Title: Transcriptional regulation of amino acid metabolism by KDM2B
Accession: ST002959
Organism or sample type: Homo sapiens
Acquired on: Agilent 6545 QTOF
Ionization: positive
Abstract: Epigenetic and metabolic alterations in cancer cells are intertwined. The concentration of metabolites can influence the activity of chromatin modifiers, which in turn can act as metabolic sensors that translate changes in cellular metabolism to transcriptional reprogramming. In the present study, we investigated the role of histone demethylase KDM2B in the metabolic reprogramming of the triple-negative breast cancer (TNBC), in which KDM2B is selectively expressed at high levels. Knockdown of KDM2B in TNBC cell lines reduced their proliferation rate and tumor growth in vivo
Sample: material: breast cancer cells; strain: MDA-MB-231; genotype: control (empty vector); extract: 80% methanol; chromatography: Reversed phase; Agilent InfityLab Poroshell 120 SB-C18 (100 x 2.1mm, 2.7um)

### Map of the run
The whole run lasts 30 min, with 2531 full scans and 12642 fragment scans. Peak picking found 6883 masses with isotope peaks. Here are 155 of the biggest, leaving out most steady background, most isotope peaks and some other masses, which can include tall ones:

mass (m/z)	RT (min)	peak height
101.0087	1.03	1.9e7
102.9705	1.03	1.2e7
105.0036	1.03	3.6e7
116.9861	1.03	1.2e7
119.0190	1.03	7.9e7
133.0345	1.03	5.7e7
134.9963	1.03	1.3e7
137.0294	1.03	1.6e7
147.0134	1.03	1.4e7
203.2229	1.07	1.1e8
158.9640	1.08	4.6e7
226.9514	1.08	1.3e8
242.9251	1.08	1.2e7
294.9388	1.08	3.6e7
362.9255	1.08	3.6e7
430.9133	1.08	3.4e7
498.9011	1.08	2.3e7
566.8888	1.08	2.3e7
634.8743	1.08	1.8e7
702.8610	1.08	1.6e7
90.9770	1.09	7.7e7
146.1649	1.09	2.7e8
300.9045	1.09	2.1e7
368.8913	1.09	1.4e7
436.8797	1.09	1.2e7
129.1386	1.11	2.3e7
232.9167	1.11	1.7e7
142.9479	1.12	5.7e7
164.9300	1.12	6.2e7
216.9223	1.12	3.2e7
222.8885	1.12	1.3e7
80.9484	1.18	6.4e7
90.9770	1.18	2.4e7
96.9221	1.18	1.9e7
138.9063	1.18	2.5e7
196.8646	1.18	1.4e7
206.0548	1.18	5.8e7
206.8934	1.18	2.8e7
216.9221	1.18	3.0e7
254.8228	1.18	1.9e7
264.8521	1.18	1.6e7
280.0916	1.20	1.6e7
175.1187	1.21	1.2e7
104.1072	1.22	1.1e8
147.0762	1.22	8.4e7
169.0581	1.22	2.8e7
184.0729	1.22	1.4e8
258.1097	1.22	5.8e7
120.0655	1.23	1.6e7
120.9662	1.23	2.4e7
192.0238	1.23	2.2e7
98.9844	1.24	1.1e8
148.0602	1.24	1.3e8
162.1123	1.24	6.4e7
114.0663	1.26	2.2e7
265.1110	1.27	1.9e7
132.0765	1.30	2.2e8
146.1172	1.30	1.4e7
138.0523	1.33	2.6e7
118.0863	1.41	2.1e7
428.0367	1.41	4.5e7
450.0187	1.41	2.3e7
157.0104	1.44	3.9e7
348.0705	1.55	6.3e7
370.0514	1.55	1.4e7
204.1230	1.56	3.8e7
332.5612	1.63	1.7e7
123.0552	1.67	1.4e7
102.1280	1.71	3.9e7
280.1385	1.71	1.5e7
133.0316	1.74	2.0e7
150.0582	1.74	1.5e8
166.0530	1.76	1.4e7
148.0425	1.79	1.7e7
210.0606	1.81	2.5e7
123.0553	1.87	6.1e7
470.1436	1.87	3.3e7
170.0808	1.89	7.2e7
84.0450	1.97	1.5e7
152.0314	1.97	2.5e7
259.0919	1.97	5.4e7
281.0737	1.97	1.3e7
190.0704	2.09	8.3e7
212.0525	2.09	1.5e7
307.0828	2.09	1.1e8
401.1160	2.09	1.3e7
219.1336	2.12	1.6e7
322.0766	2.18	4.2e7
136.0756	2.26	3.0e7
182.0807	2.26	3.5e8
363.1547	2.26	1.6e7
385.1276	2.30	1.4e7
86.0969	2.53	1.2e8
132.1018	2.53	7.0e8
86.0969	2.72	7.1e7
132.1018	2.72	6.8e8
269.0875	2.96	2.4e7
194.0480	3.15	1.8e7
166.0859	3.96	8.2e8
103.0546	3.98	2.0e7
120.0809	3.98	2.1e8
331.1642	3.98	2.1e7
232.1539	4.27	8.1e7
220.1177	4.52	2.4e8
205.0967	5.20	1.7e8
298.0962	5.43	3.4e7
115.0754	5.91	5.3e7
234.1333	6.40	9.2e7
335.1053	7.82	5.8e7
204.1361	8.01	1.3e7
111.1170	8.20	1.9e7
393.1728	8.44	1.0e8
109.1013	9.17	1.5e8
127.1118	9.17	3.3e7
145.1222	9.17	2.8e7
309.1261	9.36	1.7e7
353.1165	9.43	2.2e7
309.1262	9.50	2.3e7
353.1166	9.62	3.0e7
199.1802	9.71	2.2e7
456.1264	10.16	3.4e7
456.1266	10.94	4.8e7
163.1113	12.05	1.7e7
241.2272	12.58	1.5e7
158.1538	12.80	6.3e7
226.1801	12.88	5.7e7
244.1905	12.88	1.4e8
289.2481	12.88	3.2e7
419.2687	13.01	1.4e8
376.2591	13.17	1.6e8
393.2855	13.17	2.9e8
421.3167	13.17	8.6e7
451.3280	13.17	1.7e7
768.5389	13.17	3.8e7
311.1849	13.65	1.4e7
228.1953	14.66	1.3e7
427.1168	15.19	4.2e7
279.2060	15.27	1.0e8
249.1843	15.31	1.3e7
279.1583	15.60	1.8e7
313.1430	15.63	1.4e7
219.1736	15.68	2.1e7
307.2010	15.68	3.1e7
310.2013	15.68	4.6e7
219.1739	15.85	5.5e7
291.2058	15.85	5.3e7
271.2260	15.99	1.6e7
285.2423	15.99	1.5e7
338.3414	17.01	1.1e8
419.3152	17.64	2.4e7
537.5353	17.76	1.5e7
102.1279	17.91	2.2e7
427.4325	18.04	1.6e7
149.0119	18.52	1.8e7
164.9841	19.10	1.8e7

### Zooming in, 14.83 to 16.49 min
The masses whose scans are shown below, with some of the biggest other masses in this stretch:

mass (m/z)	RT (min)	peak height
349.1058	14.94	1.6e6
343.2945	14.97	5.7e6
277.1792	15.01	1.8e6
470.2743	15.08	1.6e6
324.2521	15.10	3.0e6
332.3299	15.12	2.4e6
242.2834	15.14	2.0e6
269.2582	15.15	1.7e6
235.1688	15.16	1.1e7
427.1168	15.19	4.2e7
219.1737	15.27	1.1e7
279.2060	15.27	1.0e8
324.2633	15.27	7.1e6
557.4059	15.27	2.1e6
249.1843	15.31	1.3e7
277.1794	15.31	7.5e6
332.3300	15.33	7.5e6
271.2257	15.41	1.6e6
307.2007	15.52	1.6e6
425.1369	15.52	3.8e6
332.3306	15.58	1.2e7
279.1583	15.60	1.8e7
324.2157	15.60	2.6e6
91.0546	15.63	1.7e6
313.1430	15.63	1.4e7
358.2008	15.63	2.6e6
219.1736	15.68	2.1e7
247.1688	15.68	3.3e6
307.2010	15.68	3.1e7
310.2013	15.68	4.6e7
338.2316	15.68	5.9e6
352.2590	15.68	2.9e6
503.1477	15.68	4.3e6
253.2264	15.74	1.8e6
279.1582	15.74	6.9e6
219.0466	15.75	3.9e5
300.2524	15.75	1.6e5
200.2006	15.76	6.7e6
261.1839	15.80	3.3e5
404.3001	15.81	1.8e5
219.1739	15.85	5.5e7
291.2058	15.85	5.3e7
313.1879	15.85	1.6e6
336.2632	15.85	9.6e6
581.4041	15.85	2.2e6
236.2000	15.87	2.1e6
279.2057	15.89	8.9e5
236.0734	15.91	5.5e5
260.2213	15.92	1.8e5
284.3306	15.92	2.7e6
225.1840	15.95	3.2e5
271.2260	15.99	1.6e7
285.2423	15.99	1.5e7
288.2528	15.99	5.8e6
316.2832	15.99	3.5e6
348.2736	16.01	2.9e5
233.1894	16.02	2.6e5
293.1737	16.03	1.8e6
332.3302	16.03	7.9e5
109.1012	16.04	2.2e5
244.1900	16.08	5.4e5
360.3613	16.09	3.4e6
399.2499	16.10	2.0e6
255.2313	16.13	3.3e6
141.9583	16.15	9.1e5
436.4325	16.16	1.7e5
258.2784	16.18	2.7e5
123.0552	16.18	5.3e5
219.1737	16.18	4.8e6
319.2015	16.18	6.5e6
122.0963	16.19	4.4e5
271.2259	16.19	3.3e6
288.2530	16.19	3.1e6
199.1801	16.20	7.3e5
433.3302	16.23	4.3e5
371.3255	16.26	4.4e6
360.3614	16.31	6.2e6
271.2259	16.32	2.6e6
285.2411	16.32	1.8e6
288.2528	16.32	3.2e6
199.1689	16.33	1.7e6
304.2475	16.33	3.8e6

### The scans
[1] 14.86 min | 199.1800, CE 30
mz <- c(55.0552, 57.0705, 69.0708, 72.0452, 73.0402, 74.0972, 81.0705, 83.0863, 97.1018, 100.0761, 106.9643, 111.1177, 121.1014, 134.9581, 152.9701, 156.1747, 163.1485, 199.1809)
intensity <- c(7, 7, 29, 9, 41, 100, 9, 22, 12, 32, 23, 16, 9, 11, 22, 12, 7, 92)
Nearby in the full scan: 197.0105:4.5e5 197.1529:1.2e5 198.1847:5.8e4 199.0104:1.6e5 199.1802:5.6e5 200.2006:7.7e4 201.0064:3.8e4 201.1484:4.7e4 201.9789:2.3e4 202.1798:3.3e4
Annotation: Ion C11H23N2O+, likely [M+H]+ of C11H22N2O; structure open. (p = 0.91).
Possible structures for C11H22N2O [M+H]+ (probability): 0.10 3-cyclohexyl-1,1-diethylurea, CCN(CC)C(=O)NC1CCCCC1 | 0.90 something else
Peak formulas, by exact mass: m/z 199.1809 precursor | m/z 156.1747 C10H22N+ (HNCO lost) | m/z 121.1014 C9H13+ | m/z 111.1177 C8H15+ (C3H8N2O lost) | m/z 100.0761 C5H10NO+ (C6H13N lost) | m/z 97.1018 C7H13+ (C4H10N2O lost) | m/z 83.0863 C6H11+ (C5H12N2O lost) | m/z 81.0705 C6H9+ (C5H14N2O lost) | m/z 74.0972 C4H12N+ (C7H11NO lost) | m/z 73.0402 C2H5N2O+ (C9H18 lost) | m/z 72.0452 C3H6NO+ (C8H17N lost) | m/z 69.0708 C5H9+ (C6H14N2O lost) | m/z 57.0705 C4H9+ (C7H14N2O lost) | m/z 55.0552 C4H7+ (C7H16N2O lost)

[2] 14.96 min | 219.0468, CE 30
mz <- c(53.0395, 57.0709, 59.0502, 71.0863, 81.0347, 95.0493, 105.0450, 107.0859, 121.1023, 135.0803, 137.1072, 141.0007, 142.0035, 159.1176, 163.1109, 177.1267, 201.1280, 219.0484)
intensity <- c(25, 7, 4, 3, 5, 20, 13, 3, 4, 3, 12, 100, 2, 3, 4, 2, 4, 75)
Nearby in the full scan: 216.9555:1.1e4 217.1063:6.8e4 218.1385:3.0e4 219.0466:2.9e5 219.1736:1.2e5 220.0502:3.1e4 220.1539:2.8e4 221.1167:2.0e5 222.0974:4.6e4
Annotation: [M+H]+ of C12H10O2S: Diphenylsulfone, O=S(=O)(c1ccccc1)c1ccccc1. (p = 0.92).
Possible structures for C12H10O2S [M+H]+ (probability): 0.92 Diphenylsulfone, O=S(=O)(c1ccccc1)c1ccccc1 | 0.08 something else
Peak formulas, by exact mass: m/z 219.0484 precursor | m/z 141.0007 C6H5O2S+ (*S(=O)(=O)c1ccccc1) | m/z 95.0493 C6H7O+ (C6H4OS lost) | m/z 81.0347 C5H5O+ (C7H6OS lost) | m/z 53.0395 C4H5+ (C8H6O2S lost)

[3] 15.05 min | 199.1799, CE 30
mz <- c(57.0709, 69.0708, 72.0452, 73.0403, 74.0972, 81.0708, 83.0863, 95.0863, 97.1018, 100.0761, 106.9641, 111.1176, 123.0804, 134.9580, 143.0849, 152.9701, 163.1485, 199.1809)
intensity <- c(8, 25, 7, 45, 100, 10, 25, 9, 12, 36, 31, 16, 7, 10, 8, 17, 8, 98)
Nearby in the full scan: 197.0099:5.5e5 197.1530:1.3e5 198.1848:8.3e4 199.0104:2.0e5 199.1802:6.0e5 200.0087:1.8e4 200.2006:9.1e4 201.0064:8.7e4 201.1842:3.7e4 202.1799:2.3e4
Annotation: Ion C11H23N2O+, likely [M+H]+ of C11H22N2O; structure open. (p = 0.90).
Possible structures for C11H22N2O [M+H]+ (probability): 0.10 3-cyclohexyl-1,1-diethylurea, CCN(CC)C(=O)NC1CCCCC1 | 0.90 something else
Peak formulas, by exact mass: m/z 199.1809 precursor | m/z 111.1176 C8H15+ (C3H8N2O lost) | m/z 100.0761 C5H10NO+ (C6H13N lost) | m/z 97.1018 C7H13+ (C4H10N2O lost) | m/z 95.0863 C7H11+ (C4H12N2O lost) | m/z 83.0863 C6H11+ (C5H12N2O lost) | m/z 81.0708 C6H9+ (C5H14N2O lost) | m/z 74.0972 C4H12N+ (C7H11NO lost) | m/z 73.0403 C2H5N2O+ (C9H18 lost) | m/z 72.0452 C3H6NO+ (C8H17N lost) | m/z 69.0708 C5H9+ (C6H14N2O lost) | m/z 57.0709 C4H9+ (C7H14N2O lost)

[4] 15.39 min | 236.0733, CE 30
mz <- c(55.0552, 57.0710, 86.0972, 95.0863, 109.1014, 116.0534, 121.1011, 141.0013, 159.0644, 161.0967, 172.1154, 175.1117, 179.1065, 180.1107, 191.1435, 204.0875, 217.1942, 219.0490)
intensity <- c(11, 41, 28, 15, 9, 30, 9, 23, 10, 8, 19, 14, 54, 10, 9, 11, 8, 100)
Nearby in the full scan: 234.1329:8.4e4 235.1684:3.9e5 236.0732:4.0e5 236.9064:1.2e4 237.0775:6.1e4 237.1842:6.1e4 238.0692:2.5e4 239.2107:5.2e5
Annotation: Best ion formula, uncertain: C12H14NO2S+. (p = 0.79).
Peak formulas, by exact mass: m/z 219.0490 C12H11O2S+ (NH3 lost) | m/z 161.0967 C11H13O+ (CHNOS lost) | m/z 141.0013 C6H5O2S+ (C6H9N lost) | m/z 121.1011 C9H13+ (C3HNO2S lost) | m/z 95.0863 C7H11+ (C5H3NO2S lost) | m/z 57.0710 C4H9+ (C8H5NO2S lost) | m/z 55.0552 C4H7+ (C8H7NO2S lost)

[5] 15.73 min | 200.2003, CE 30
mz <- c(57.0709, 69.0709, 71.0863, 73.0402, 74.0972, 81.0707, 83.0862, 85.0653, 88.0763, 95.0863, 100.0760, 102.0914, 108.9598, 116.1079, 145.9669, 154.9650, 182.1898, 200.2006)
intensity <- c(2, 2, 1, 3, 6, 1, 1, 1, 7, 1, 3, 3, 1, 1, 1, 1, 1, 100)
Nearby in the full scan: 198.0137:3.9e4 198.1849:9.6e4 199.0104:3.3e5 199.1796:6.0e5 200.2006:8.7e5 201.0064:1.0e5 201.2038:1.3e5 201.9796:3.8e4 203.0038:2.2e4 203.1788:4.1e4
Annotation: Composition C12H26NO+; not identified further. (p = 0.93).
Peak formulas, by exact mass: m/z 200.2006 precursor | m/z 116.1079 C6H14NO+ (C6H12 lost) | m/z 102.0914 C5H12NO+ (C7H14 lost) | m/z 100.0760 C5H10NO+ (C7H16 lost) | m/z 95.0863 C7H11+ | m/z 88.0763 C4H10NO+ (C8H16 lost) | m/z 85.0653 C5H9O+ (C7H17N lost) | m/z 83.0862 C6H11+ (C6H15NO lost) | m/z 81.0707 C6H9+ | m/z 74.0972 C4H12N+ (C8H14O lost) | m/z 71.0863 C5H11+ (C7H15NO lost) | m/z 69.0709 C5H9+ (C7H17NO lost) | m/z 57.0709 C4H9+ (C8H17NO lost)

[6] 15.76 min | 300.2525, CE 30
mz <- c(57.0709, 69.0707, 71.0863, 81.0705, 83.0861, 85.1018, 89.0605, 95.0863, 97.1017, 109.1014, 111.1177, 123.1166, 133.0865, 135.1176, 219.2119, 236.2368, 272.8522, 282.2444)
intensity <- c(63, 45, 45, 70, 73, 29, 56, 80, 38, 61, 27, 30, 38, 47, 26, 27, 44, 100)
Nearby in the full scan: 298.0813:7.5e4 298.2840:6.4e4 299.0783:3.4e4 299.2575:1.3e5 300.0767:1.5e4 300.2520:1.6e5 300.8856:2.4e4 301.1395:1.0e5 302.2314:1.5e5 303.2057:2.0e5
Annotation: Composition C17H34NO3+; not identified further. (p = 1.00).
Peak formulas, by exact mass: m/z 282.2444 C17H32NO2+ (H2O lost) | m/z 219.2119 C16H27+ | m/z 135.1176 C10H15+ | m/z 123.1166 C9H15+ (C8H19NO3 lost) | m/z 111.1177 C8H15+ (C9H19NO3 lost) | m/z 109.1014 C8H13+ (C9H21NO3 lost) | m/z 97.1017 C7H13+ | m/z 95.0863 C7H11+ | m/z 85.1018 C6H13+ | m/z 83.0861 C6H11+ | m/z 81.0705 C6H9+ | m/z 71.0863 C5H11+ | m/z 69.0707 C5H9+ | m/z 57.0709 C4H9+

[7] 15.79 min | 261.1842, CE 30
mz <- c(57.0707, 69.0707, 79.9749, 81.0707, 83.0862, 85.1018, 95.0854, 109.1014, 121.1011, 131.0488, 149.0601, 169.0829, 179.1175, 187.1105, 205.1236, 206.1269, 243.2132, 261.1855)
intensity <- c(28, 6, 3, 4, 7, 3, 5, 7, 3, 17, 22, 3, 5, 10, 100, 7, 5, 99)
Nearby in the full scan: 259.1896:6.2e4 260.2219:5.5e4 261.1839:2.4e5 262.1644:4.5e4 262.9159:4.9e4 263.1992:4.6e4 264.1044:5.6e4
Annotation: Ion C17H25O2+, likely [M+H]+ of C17H24O2; structure open. (p = 0.99).
Peak formulas, by exact mass: m/z 261.1855 precursor | m/z 205.1236 C13H17O2+ (C4H8 lost) | m/z 149.0601 C9H9O2+ (C8H16 lost) | m/z 131.0488 C9H7O+ (C8H18O lost) | m/z 109.1014 C8H13+ (C9H12O2 lost) | m/z 95.0854 C7H11+ (C10H14O2 lost) | m/z 83.0862 C6H11+ (C11H14O2 lost) | m/z 69.0707 C5H9+ (C12H16O2 lost) | m/z 57.0707 C4H9+

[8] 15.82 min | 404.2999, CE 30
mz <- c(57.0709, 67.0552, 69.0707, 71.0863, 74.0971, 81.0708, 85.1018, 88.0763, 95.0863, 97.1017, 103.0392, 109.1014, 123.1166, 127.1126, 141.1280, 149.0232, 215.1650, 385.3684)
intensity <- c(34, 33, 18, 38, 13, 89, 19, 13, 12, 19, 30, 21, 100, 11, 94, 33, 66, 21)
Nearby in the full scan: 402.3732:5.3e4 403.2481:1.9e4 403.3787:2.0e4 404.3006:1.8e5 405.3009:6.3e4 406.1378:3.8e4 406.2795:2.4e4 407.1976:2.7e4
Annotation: Ion C21H42NO6+, likely [M+NH4]+ of C21H38O6; structure open. (p = 0.94).
Peak formulas, by exact mass: m/z 215.1650 C12H23O3+ (C9H19NO3 lost) | m/z 149.0232 C8H5O3+ | m/z 141.1280 C9H17O+ | m/z 127.1126 C8H15O+ | m/z 123.1166 C9H15+ | m/z 109.1014 C8H13+ | m/z 103.0392 C4H7O3+ | m/z 97.1017 C7H13+ | m/z 95.0863 C7H11+ | m/z 85.1018 C6H13+ | m/z 81.0708 C6H9+ | m/z 71.0863 C5H11+ | m/z 69.0707 C5H9+ | m/z 67.0552 C5H7+ | m/z 57.0709 C4H9+

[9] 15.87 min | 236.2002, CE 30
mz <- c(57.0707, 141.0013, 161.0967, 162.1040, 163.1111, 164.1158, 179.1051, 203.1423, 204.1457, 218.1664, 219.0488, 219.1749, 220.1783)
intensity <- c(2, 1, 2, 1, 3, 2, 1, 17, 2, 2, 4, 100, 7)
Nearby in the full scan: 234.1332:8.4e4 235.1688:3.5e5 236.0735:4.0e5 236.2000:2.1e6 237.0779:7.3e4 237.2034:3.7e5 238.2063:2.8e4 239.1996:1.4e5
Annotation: Composition C15H26NO+; not identified further. (p = 1.00).
Possible structures (probability): 0.24 2-(aminomethyl)-3,5-ditert-butyl-phenol, CC(C)(C)c1cc(O)c(CN)c(C(C)(C)C)c1 as [M+H]+ | 0.21 3,5-Di-tert-butylbenzaldehyde, CC(C)(C)c1cc(C=O)cc(C(C)(C)C)c1 as [M+NH4]+ | 0.10 4-(aminomethyl)-2,6-ditert-butylphenol, CC(C)(C)c1cc(CN)cc(C(C)(C)C)c1O as [M+H]+ | 0.45 something else
Peak formulas, by exact mass: m/z 219.1749 C15H23O+ (NH3 lost)

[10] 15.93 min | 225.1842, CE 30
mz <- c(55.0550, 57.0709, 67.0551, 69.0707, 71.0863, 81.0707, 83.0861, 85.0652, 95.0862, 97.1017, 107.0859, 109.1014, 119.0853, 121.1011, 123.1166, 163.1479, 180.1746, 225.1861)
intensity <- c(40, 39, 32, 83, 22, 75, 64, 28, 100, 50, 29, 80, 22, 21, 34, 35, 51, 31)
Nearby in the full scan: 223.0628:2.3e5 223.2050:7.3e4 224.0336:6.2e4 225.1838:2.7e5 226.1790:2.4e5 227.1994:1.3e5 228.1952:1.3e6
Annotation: Composition C14H25O2+; not identified further. (p = 1.00).
Peak formulas, by exact mass: m/z 225.1861 precursor | m/z 163.1479 C12H19+ (C2H6O2 lost) | m/z 123.1166 C9H15+ (C5H10O2 lost) | m/z 121.1011 C9H13+ (C5H12O2 lost) | m/z 119.0853 C9H11+ | m/z 109.1014 C8H13+ (C6H12O2 lost) | m/z 107.0859 C8H11+ (C6H14O2 lost) | m/z 97.1017 C7H13+ (C7H12O2 lost) | m/z 95.0862 C7H11+ (C7H14O2 lost) | m/z 85.0652 C5H9O+ (C9H16O lost) | m/z 83.0861 C6H11+ (C8H14O2 lost) | m/z 81.0707 C6H9+ (C8H16O2 lost) | m/z 71.0863 C5H11+ (C9H14O2 lost) | m/z 69.0707 C5H9+ (C9H16O2 lost) | m/z 67.0551 C5H7+ (C9H18O2 lost) | m/z 57.0709 C4H9+ (C10H16O2 lost) | m/z 55.0550 C4H7+ (C10H18O2 lost)

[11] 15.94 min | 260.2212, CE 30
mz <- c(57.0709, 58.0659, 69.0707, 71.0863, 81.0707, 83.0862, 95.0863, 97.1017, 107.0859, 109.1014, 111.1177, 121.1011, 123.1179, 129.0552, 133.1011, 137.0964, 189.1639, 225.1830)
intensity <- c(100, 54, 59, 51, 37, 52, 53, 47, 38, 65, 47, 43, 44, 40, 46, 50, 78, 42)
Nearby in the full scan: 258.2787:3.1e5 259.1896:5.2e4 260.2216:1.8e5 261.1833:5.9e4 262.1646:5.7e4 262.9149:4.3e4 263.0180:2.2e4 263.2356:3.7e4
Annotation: Composition C14H30NO3+; not identified further. (p = 0.99).
Peak formulas, by exact mass: m/z 189.1639 C14H21+ | m/z 137.0964 C9H13O+ | m/z 133.1011 C10H13+ | m/z 129.0552 C6H9O3+ | m/z 123.1179 C9H15+ | m/z 121.1011 C9H13+ | m/z 111.1177 C8H15+ (C6H15NO3 lost) | m/z 109.1014 C8H13+ | m/z 107.0859 C8H11+ | m/z 97.1017 C7H13+ (C7H17NO3 lost) | m/z 95.0863 C7H11+ | m/z 83.0862 C6H11+ (C8H19NO3 lost) | m/z 81.0707 C6H9+ | m/z 71.0863 C5H11+ (C9H19NO3 lost) | m/z 69.0707 C5H9+ (C9H21NO3 lost) | m/z 57.0709 C4H9+

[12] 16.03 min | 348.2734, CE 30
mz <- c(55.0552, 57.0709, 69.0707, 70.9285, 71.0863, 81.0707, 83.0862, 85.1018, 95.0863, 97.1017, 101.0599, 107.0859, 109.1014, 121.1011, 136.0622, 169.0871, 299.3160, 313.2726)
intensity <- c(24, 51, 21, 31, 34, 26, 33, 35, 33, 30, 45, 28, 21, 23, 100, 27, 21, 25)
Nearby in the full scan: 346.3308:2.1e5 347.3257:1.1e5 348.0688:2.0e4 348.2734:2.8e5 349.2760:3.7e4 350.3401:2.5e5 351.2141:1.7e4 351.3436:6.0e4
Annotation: Best ion formula, uncertain: C18H38NO5+. (p = 0.63).
Peak formulas, by exact mass: m/z 169.0871 C9H13O3+ | m/z 121.1011 C9H13+ | m/z 109.1014 C8H13+ | m/z 107.0859 C8H11+ | m/z 101.0599 C5H9O2+ | m/z 97.1017 C7H13+ | m/z 95.0863 C7H11+ | m/z 85.1018 C6H13+ | m/z 83.0862 C6H11+ | m/z 81.0707 C6H9+ | m/z 71.0863 C5H11+ | m/z 69.0707 C5H9+ | m/z 57.0709 C4H9+ | m/z 55.0552 C4H7+

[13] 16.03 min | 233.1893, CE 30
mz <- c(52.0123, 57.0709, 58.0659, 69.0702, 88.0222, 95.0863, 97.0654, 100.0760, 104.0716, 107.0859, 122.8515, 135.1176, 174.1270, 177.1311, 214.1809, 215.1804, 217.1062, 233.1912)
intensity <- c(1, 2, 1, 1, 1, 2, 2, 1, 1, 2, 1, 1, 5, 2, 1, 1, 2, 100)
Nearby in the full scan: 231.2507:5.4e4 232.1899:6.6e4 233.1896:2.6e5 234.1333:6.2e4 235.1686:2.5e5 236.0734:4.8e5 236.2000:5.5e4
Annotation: Ion C16H25O+, likely [M+H]+ of C16H24O; structure open.

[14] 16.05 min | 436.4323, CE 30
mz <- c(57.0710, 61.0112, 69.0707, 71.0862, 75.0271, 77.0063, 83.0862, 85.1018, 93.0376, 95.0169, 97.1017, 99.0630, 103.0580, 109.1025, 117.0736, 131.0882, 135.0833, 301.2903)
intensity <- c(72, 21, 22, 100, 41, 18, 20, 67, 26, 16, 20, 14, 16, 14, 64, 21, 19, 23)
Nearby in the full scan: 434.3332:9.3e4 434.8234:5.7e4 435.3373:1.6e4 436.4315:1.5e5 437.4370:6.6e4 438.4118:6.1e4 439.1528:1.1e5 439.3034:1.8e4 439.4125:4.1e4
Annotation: Fragments with one fitting formula: 97.1017 C7H13+, 85.1018 C6H13+, 83.0862 C6H11+, 71.0862 C5H11+, 69.0707 C5H9+.

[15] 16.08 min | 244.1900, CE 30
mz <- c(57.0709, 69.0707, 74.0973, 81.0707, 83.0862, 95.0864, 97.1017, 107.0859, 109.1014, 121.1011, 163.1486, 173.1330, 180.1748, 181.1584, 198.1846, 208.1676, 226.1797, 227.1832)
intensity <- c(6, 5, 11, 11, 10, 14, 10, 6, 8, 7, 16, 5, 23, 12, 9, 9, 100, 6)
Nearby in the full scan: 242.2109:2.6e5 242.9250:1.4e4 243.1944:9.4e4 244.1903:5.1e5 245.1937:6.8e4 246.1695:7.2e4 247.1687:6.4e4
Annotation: Ion C13H26NO3+, likely [M+H]+ of C13H25NO3; structure open.

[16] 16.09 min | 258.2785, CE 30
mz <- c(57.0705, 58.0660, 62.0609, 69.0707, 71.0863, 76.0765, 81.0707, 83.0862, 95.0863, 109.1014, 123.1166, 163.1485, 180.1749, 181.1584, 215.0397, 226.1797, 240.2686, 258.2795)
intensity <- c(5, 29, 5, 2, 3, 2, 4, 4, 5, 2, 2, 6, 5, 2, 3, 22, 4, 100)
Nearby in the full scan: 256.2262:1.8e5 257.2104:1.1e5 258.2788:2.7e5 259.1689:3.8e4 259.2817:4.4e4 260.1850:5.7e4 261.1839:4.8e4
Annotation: Composition C16H36NO+; not identified further. (p = 0.93).
Peak formulas, by exact mass: m/z 258.2795 precursor | m/z 240.2686 C16H34N+ (H2O lost) | m/z 123.1166 C9H15+ | m/z 109.1014 C8H13+ | m/z 95.0863 C7H11+ | m/z 83.0862 C6H11+ | m/z 81.0707 C6H9+ | m/z 76.0765 C3H10NO+ (C13H26 lost) | m/z 71.0863 C5H11+ (C11H25NO lost) | m/z 69.0707 C5H9+ | m/z 62.0609 C2H8NO+ (C14H28 lost) | m/z 58.0660 C3H8N+ | m/z 57.0705 C4H9+

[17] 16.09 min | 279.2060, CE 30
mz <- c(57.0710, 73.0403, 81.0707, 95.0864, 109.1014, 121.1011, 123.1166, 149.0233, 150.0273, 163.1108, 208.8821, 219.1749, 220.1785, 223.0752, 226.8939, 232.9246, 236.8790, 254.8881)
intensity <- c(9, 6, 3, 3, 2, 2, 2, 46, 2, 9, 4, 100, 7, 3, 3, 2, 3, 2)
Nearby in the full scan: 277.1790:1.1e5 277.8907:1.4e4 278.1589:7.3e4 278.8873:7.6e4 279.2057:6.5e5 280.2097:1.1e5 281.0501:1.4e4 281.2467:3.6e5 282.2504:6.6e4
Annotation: Ion C16H27N2O2+, likely [M+H]+ of C16H26N2O2; structure open. (p = 0.97). Likely class: Benzene and substituted derivatives.
Possible structures for C16H26N2O2 [M+H]+ (probability): 0.26 (3,5-ditert-butyl-4-hydroxyphenyl)methylurea, CC(C)(C)c1cc(CNC(N)=O)cc(C(C)(C)C)c1O | 0.12 CN(Cc1cc(C(C)(C)C)c(O)c(C(C)(C)C)c1)N=O (in silico) | 0.62 something else
Peak formulas, by exact mass: m/z 219.1749 C15H23O+ (CH4N2O lost) | m/z 73.0403 C2H5N2O+ | m/z 57.0710 C4H9+

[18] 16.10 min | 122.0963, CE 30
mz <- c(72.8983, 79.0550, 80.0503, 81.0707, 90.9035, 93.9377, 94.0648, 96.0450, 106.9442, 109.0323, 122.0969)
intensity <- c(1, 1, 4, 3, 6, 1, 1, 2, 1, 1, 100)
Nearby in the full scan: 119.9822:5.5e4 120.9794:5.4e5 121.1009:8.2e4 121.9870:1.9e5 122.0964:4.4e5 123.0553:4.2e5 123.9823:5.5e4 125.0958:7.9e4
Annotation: Composition C8H12N+; not identified further.

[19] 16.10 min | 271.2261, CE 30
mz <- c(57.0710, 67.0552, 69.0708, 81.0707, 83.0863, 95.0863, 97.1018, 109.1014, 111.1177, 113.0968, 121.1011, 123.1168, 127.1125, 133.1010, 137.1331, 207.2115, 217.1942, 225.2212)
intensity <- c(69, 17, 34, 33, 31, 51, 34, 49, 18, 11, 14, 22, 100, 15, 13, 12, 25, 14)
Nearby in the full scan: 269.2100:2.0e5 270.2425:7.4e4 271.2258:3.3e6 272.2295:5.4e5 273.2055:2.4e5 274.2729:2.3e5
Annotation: Composition C16H31O3+; not identified further. (p = 1.00).
Peak formulas, by exact mass: m/z 207.2115 C15H27+ (CH2O2 + H2O lost) | m/z 137.1331 C10H17+ (C6H14O3 lost) | m/z 133.1010 C10H13+ | m/z 127.1125 C8H15O+ (C8H16O2 lost) | m/z 123.1168 C9H15+ (C7H16O3 lost) | m/z 121.1011 C9H13+ | m/z 113.0968 C7H13O+ (C9H18O2 lost) | m/z 111.1177 C8H15+ (C8H16O3 lost) | m/z 109.1014 C8H13+ (C8H18O3 lost) | m/z 97.1018 C7H13+ (C9H18O3 lost) | m/z 95.0863 C7H11+ (C9H20O3 lost) | m/z 83.0863 C6H11+ (C10H20O3 lost) | m/z 81.0707 C6H9+ (C10H22O3 lost) | m/z 69.0708 C5H9+ | m/z 67.0552 C5H7+ | m/z 57.0710 C4H9+

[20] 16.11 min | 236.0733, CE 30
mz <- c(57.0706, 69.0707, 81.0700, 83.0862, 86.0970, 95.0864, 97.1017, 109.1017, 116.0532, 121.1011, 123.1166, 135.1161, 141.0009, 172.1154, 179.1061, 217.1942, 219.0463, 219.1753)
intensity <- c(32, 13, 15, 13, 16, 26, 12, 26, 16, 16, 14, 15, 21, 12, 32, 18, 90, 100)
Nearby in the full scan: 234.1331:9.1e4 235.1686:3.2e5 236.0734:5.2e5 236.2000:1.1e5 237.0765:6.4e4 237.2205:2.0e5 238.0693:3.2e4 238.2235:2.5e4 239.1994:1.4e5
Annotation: Best ion formula, uncertain: C12H14NO2S+.

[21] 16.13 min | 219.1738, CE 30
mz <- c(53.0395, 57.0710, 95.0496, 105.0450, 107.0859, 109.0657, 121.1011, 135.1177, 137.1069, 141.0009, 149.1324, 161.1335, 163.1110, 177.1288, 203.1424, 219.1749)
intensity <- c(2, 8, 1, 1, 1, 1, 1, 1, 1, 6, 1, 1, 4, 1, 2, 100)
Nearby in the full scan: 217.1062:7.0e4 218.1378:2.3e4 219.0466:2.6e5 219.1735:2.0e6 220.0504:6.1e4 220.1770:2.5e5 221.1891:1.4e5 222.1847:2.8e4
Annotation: Best ion formula, uncertain: C15H23O+. (p = 0.66).
Possible structures for C15H22O [M+H]+ (probability): 0.17 3,5-Di-tert-butylbenzaldehyde, CC(C)(C)c1cc(C=O)cc(C(C)(C)C)c1 | 0.09 C=C1C=C(C(C)(C)C)C(=O)C(C(C)(C)C)=C1 | 0.74 something else
Peak formulas, by exact mass: m/z 219.1749 precursor | m/z 177.1288 C12H17O+ (C3H6 lost) | m/z 161.1335 C12H17+ (C3H6O lost) | m/z 149.1324 C11H17+ (C4H6O lost) | m/z 135.1177 C10H15+ (C5H8O lost) | m/z 121.1011 C9H13+ (C6H10O lost) | m/z 109.0657 C7H9O+ (C8H14 lost) | m/z 107.0859 C8H11+ (C7H12O lost) | m/z 95.0496 C6H7O+ (C9H16 lost) | m/z 57.0710 C4H9+ (C11H14O lost) | m/z 53.0395 C4H5+ (C11H18O lost)

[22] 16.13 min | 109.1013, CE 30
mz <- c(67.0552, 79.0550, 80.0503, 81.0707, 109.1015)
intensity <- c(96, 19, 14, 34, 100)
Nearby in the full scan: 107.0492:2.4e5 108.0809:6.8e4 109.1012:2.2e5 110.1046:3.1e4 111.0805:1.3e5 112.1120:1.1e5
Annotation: Composition C8H13+; not identified further. (p = 1.00).
Peak formulas, by exact mass: m/z 109.1015 precursor | m/z 81.0707 C6H9+ (C2H4 lost) | m/z 79.0550 C6H7+ (C2H6 lost) | m/z 67.0552 C5H7+ (C3H6 lost)

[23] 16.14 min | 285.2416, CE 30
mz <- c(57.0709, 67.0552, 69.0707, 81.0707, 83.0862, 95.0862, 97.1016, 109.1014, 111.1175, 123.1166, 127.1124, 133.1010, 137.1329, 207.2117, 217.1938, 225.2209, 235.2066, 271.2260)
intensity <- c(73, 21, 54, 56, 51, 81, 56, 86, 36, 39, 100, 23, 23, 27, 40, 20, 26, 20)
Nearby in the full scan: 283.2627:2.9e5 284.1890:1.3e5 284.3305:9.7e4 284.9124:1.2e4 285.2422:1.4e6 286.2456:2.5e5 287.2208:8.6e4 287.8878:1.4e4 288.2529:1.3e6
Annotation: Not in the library, but it fragments like Methyl 12-hydroxyoctadecanoate (CCCCCCC(O)CCCCCCCCCCC(=O)OC) offset by -30.0470 = -C2H6. 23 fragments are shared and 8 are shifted. Formula C17H32O3, [M+H]+. The formula is firmer than the structure.
Peak formulas, by exact mass: m/z 235.2066 C16H27O+ | m/z 137.1329 C10H17+ (C7H16O3 lost) | m/z 133.1010 C10H13+ | m/z 123.1166 C9H15+ (C8H18O3 lost) | m/z 111.1175 C8H15+ (C9H18O3 lost) | m/z 109.1014 C8H13+ (C9H20O3 lost) | m/z 97.1016 C7H13+ (C10H20O3 lost) | m/z 95.0862 C7H11+ (C10H22O3 lost) | m/z 83.0862 C6H11+ | m/z 81.0707 C6H9+ | m/z 69.0707 C5H9+ | m/z 67.0552 C5H7+ | m/z 57.0709 C4H9+

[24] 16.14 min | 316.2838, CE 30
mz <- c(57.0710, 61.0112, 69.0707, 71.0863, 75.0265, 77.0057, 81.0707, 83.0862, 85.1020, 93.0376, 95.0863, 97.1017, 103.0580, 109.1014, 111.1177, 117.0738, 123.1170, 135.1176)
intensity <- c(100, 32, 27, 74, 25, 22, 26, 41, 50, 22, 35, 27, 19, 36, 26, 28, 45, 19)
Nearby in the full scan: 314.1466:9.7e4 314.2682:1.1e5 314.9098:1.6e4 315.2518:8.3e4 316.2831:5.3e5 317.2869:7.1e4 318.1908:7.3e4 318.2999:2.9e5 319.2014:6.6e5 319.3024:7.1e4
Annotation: Ion C18H38NO3+, likely [M+NH4]+ of C18H34O3; structure open. (p = 0.91).
Peak formulas, by exact mass: m/z 135.1176 C10H15+ | m/z 123.1170 C9H15+ | m/z 111.1177 C8H15+ | m/z 109.1014 C8H13+ | m/z 97.1017 C7H13+ | m/z 95.0863 C7H11+ | m/z 85.1020 C6H13+ | m/z 83.0862 C6H11+ | m/z 81.0707 C6H9+ | m/z 71.0863 C5H11+ | m/z 69.0707 C5H9+ | m/z 57.0710 C4H9+

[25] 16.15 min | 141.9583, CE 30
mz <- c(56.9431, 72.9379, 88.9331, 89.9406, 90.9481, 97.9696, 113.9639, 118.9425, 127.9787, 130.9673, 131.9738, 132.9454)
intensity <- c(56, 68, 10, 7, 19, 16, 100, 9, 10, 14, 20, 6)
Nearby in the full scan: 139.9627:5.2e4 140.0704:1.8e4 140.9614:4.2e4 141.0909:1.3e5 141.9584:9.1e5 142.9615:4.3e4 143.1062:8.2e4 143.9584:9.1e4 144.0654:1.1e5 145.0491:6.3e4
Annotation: Reads as inorganic or metal-containing ion. (p = 0.80)

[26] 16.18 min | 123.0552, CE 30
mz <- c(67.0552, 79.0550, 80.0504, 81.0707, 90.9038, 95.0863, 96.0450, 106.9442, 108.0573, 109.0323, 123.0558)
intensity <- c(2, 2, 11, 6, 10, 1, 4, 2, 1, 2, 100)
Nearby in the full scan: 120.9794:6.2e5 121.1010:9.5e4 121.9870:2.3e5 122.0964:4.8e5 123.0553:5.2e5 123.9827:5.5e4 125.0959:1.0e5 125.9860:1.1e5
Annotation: [M+H]+ of C6H6N2O, probably Nicotinamide, NC(=O)c1cccnc1.

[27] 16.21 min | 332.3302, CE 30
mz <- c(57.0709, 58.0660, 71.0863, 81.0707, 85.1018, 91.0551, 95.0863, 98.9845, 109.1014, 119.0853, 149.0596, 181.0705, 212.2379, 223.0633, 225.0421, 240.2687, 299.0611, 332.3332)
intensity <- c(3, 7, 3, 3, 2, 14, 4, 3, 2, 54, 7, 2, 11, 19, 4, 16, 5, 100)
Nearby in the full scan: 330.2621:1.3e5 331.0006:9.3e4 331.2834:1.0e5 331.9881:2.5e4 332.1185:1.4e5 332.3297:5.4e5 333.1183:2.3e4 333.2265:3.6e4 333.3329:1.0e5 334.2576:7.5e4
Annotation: Composition C23H42N+; not identified further. A better scan would help confirm this. (p = 0.94).
Possible structures (probability): 0.20 Benzyl-dimethyl-tetradecylammonium, CCCCCCCCCCCCCC[N+](C)(C)Cc1ccccc1 as [M]+ | 0.07 3-benzyl-2-methyl-2-pentadecanamine, CCCCCCCCCCCCC(Cc1ccccc1)C(C)(C)N as [M+H]+ | 0.03 Piptamine(antibiotic), CCCCCCCCCCCCCCCN(C)Cc1ccccc1 as [M+H]+ | 0.70 something else
Peak formulas, by exact mass: m/z 332.3332 precursor | m/z 240.2687 C16H34N+ (C7H8 lost) | m/z 212.2379 C14H30N+ (C9H12 lost) | m/z 119.0853 C9H11+ | m/z 109.1014 C8H13+ | m/z 95.0863 C7H11+ | m/z 91.0551 C7H7+ | m/z 85.1018 C6H13+ | m/z 81.0707 C6H9+ | m/z 71.0863 C5H11+ | m/z 58.0660 C3H8N+ | m/z 57.0709 C4H9+

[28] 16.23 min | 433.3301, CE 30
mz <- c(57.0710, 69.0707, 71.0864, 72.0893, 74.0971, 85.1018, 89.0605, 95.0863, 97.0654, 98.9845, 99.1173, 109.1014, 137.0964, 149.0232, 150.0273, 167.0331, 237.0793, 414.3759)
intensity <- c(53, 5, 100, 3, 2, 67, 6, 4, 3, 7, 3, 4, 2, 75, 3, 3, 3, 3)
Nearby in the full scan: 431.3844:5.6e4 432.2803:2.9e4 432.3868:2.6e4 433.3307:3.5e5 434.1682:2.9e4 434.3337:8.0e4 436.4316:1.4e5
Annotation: Ion C27H45O4+, likely [M+H]+ of C27H44O4; structure open. (p = 0.90).
Possible structures for C27H44O4 [M+H]+ (probability): 0.14 CC(C)CCCCCCCOC(=O)c1ccccc1C(=O)OCCCCCCC(C)C | 0.09 2-O-decyl 1-O-nonyl benzene-1,2-dicarboxylate, CCCCCCCCCCOC(=O)c1ccccc1C(=O)OCCCCCCCCC | 0.77 something else
Peak formulas, by exact mass: m/z 149.0232 C8H5O3+ | m/z 109.1014 C8H13+ | m/z 85.1018 C6H13+ | m/z 71.0864 C5H11+ | m/z 69.0707 C5H9+ | m/z 57.0710 C4H9+

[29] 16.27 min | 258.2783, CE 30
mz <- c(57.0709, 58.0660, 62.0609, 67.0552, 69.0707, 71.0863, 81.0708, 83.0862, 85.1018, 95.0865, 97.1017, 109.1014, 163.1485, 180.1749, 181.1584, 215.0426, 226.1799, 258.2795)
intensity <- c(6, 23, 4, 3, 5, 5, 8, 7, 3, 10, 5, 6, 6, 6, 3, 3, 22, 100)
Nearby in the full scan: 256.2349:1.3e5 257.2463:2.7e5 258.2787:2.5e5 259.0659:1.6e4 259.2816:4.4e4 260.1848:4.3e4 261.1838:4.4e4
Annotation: Composition C16H36NO+; not identified further. (p = 0.93).
Peak formulas, by exact mass: m/z 258.2795 precursor | m/z 109.1014 C8H13+ | m/z 97.1017 C7H13+ | m/z 95.0865 C7H11+ | m/z 85.1018 C6H13+ (C10H23NO lost) | m/z 83.0862 C6H11+ | m/z 81.0708 C6H9+ | m/z 71.0863 C5H11+ (C11H25NO lost) | m/z 69.0707 C5H9+ | m/z 67.0552 C5H7+ | m/z 62.0609 C2H8NO+ (C14H28 lost) | m/z 58.0660 C3H8N+ | m/z 57.0709 C4H9+

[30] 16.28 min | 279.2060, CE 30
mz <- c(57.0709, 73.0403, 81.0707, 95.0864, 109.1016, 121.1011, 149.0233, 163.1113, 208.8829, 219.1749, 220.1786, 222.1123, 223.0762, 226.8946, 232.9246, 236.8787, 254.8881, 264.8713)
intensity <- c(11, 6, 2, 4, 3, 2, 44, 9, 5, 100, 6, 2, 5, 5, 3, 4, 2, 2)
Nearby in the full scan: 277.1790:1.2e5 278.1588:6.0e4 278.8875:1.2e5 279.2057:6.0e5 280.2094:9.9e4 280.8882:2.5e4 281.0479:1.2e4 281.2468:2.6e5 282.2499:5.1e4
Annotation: Ion C16H27N2O2+, likely [M+H]+ of C16H26N2O2; structure open. (p = 0.97).
Possible structures for C16H26N2O2 [M+H]+ (probability): 0.26 (3,5-ditert-butyl-4-hydroxyphenyl)methylurea, CC(C)(C)c1cc(CNC(N)=O)cc(C(C)(C)C)c1O | 0.12 CN(Cc1cc(C(C)(C)C)c(O)c(C(C)(C)C)c1)N=O (in silico) | 0.62 something else
Peak formulas, by exact mass: m/z 219.1749 C15H23O+ (CH4N2O lost) | m/z 73.0403 C2H5N2O+ | m/z 57.0709 C4H9+

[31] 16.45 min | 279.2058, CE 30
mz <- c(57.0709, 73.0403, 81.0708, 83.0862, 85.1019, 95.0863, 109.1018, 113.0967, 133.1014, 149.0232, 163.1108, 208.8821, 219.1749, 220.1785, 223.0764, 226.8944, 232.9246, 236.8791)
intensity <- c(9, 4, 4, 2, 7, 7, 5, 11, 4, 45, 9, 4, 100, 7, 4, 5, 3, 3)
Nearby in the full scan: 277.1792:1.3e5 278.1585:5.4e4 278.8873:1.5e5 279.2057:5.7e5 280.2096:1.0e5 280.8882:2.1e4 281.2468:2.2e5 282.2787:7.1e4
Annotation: Ion C16H27N2O2+, likely [M+H]+ of C16H26N2O2; structure open. (p = 0.96). Likely class: Benzene and substituted derivatives.
Possible structures for C16H26N2O2 [M+H]+ (probability): 0.26 (3,5-ditert-butyl-4-hydroxyphenyl)methylurea, CC(C)(C)c1cc(CNC(N)=O)cc(C(C)(C)C)c1O | 0.12 CN(Cc1cc(C(C)(C)C)c(O)c(C(C)(C)C)c1)N=O (in silico) | 0.62 something else
Peak formulas, by exact mass: m/z 219.1749 C15H23O+ (CH4N2O lost) | m/z 133.1014 C10H13+ (C6H14N2O2 lost) | m/z 113.0967 C7H13O+ (C9H14N2O lost) | m/z 109.1018 C8H13+ (C8H14N2O2 lost) | m/z 95.0863 C7H11+ (C9H16N2O2 lost) | m/z 85.1019 C6H13+ (C10H14N2O2 lost) | m/z 81.0708 C6H9+ (C10H18N2O2 lost) | m/z 73.0403 C2H5N2O+ | m/z 57.0709 C4H9+

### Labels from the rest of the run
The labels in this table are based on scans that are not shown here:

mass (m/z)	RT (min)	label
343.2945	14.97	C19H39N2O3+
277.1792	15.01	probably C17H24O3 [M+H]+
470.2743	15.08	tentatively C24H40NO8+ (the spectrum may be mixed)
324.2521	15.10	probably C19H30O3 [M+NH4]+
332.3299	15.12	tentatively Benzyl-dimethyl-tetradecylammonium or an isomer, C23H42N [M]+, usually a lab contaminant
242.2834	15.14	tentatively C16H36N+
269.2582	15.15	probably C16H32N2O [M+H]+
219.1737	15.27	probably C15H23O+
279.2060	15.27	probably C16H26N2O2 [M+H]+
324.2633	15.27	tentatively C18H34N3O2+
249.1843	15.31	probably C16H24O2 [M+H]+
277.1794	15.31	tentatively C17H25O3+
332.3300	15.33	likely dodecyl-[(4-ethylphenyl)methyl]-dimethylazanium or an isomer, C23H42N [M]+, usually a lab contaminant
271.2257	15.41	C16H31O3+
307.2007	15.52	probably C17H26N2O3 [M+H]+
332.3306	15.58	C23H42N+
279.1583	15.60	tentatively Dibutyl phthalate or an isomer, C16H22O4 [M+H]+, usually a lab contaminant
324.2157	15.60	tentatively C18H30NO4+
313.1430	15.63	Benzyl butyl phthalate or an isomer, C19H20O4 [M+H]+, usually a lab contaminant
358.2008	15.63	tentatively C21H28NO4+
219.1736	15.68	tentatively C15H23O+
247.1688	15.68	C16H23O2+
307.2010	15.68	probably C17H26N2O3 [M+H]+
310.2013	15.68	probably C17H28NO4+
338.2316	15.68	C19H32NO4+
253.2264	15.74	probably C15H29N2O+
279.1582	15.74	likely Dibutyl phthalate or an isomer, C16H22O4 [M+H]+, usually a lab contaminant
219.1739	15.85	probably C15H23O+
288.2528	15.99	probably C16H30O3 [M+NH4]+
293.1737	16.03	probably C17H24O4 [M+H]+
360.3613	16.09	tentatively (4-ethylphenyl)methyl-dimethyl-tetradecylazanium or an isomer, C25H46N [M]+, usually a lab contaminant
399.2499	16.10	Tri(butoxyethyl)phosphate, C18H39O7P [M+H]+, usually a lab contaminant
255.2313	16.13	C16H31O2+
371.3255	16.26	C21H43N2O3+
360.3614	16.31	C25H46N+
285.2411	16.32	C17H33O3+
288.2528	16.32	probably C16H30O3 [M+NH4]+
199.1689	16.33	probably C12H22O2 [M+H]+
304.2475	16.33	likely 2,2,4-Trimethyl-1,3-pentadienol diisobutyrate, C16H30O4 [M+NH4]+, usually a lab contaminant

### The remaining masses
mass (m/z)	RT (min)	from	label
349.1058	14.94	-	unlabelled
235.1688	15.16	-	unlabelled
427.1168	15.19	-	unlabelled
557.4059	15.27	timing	probably [2M+H]+ of the molecule that gives 279.2060 (C16H26N2O2)
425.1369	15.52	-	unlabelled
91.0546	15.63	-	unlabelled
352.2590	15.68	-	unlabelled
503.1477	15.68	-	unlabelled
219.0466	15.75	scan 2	Diphenylsulfone, C12H10O2S [M+H]+, usually a lab contaminant
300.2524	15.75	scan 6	C17H34NO3+
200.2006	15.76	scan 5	C12H26NO+
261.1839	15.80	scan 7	probably C17H24O2 [M+H]+
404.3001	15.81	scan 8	probably C21H38O6 [M+NH4]+
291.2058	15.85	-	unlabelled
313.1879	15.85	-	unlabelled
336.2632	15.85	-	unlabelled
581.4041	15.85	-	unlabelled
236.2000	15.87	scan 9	C15H26NO+
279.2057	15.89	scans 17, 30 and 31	probably C16H26N2O2 [M+H]+
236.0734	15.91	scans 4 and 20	tentatively C12H14NO2S+
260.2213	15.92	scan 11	C14H30NO3+
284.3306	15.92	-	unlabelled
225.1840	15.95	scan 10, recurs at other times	C14H25O2+ (perhaps background, or a peak's tail)
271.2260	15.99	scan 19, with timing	probably [M+H]+ of the molecule that gives 288.2528 (C16H30O3)
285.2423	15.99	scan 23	probably C17H32O3 [M+H]+
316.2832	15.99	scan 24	probably C18H34O3 [M+NH4]+
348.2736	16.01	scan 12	tentatively C18H38NO5+
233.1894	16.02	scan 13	probably C16H24O [M+H]+
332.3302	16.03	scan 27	probably C23H42N+
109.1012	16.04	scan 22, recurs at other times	C8H13+ (perhaps background, or a peak's tail)
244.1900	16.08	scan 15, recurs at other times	probably C13H25NO3 [M+H]+ (perhaps background, or a peak's tail)
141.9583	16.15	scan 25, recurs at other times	probably an inorganic or metal-containing ion (perhaps background, or a peak's tail)
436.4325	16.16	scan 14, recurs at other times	unlabelled (perhaps background, or a peak's tail)
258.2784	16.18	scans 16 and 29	C16H36NO+
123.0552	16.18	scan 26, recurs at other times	likely Nicotinamide, C6H6N2O [M+H]+ (perhaps background, or a peak's tail)
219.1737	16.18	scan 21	tentatively C15H23O+
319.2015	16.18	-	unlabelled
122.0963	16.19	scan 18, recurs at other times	probably C8H12N+ (perhaps background, or a peak's tail)
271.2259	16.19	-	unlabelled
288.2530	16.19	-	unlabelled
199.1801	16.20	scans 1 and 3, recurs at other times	probably C11H22N2O [M+H]+ (perhaps background, or a peak's tail)
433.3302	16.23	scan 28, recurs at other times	probably C27H44O4 [M+H]+ (perhaps background, or a peak's tail)
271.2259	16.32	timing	probably [M+H]+ of the molecule that gives 288.2528 (C16H30O3)

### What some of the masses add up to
- At 15.27 min, 2 masses probably come from one molecule, C16H26N2O2: 279.2060 [M+H]+ and 557.4059 [2M+H]+.
- At 15.99 min, 2 masses probably come from one molecule, C16H30O3: 288.2528 [M+NH4]+ and 271.2260 [M+H]+.
- At 16.32 min, 2 masses probably come from one molecule, C16H30O3: 288.2528 [M+NH4]+ and 271.2259 [M+H]+.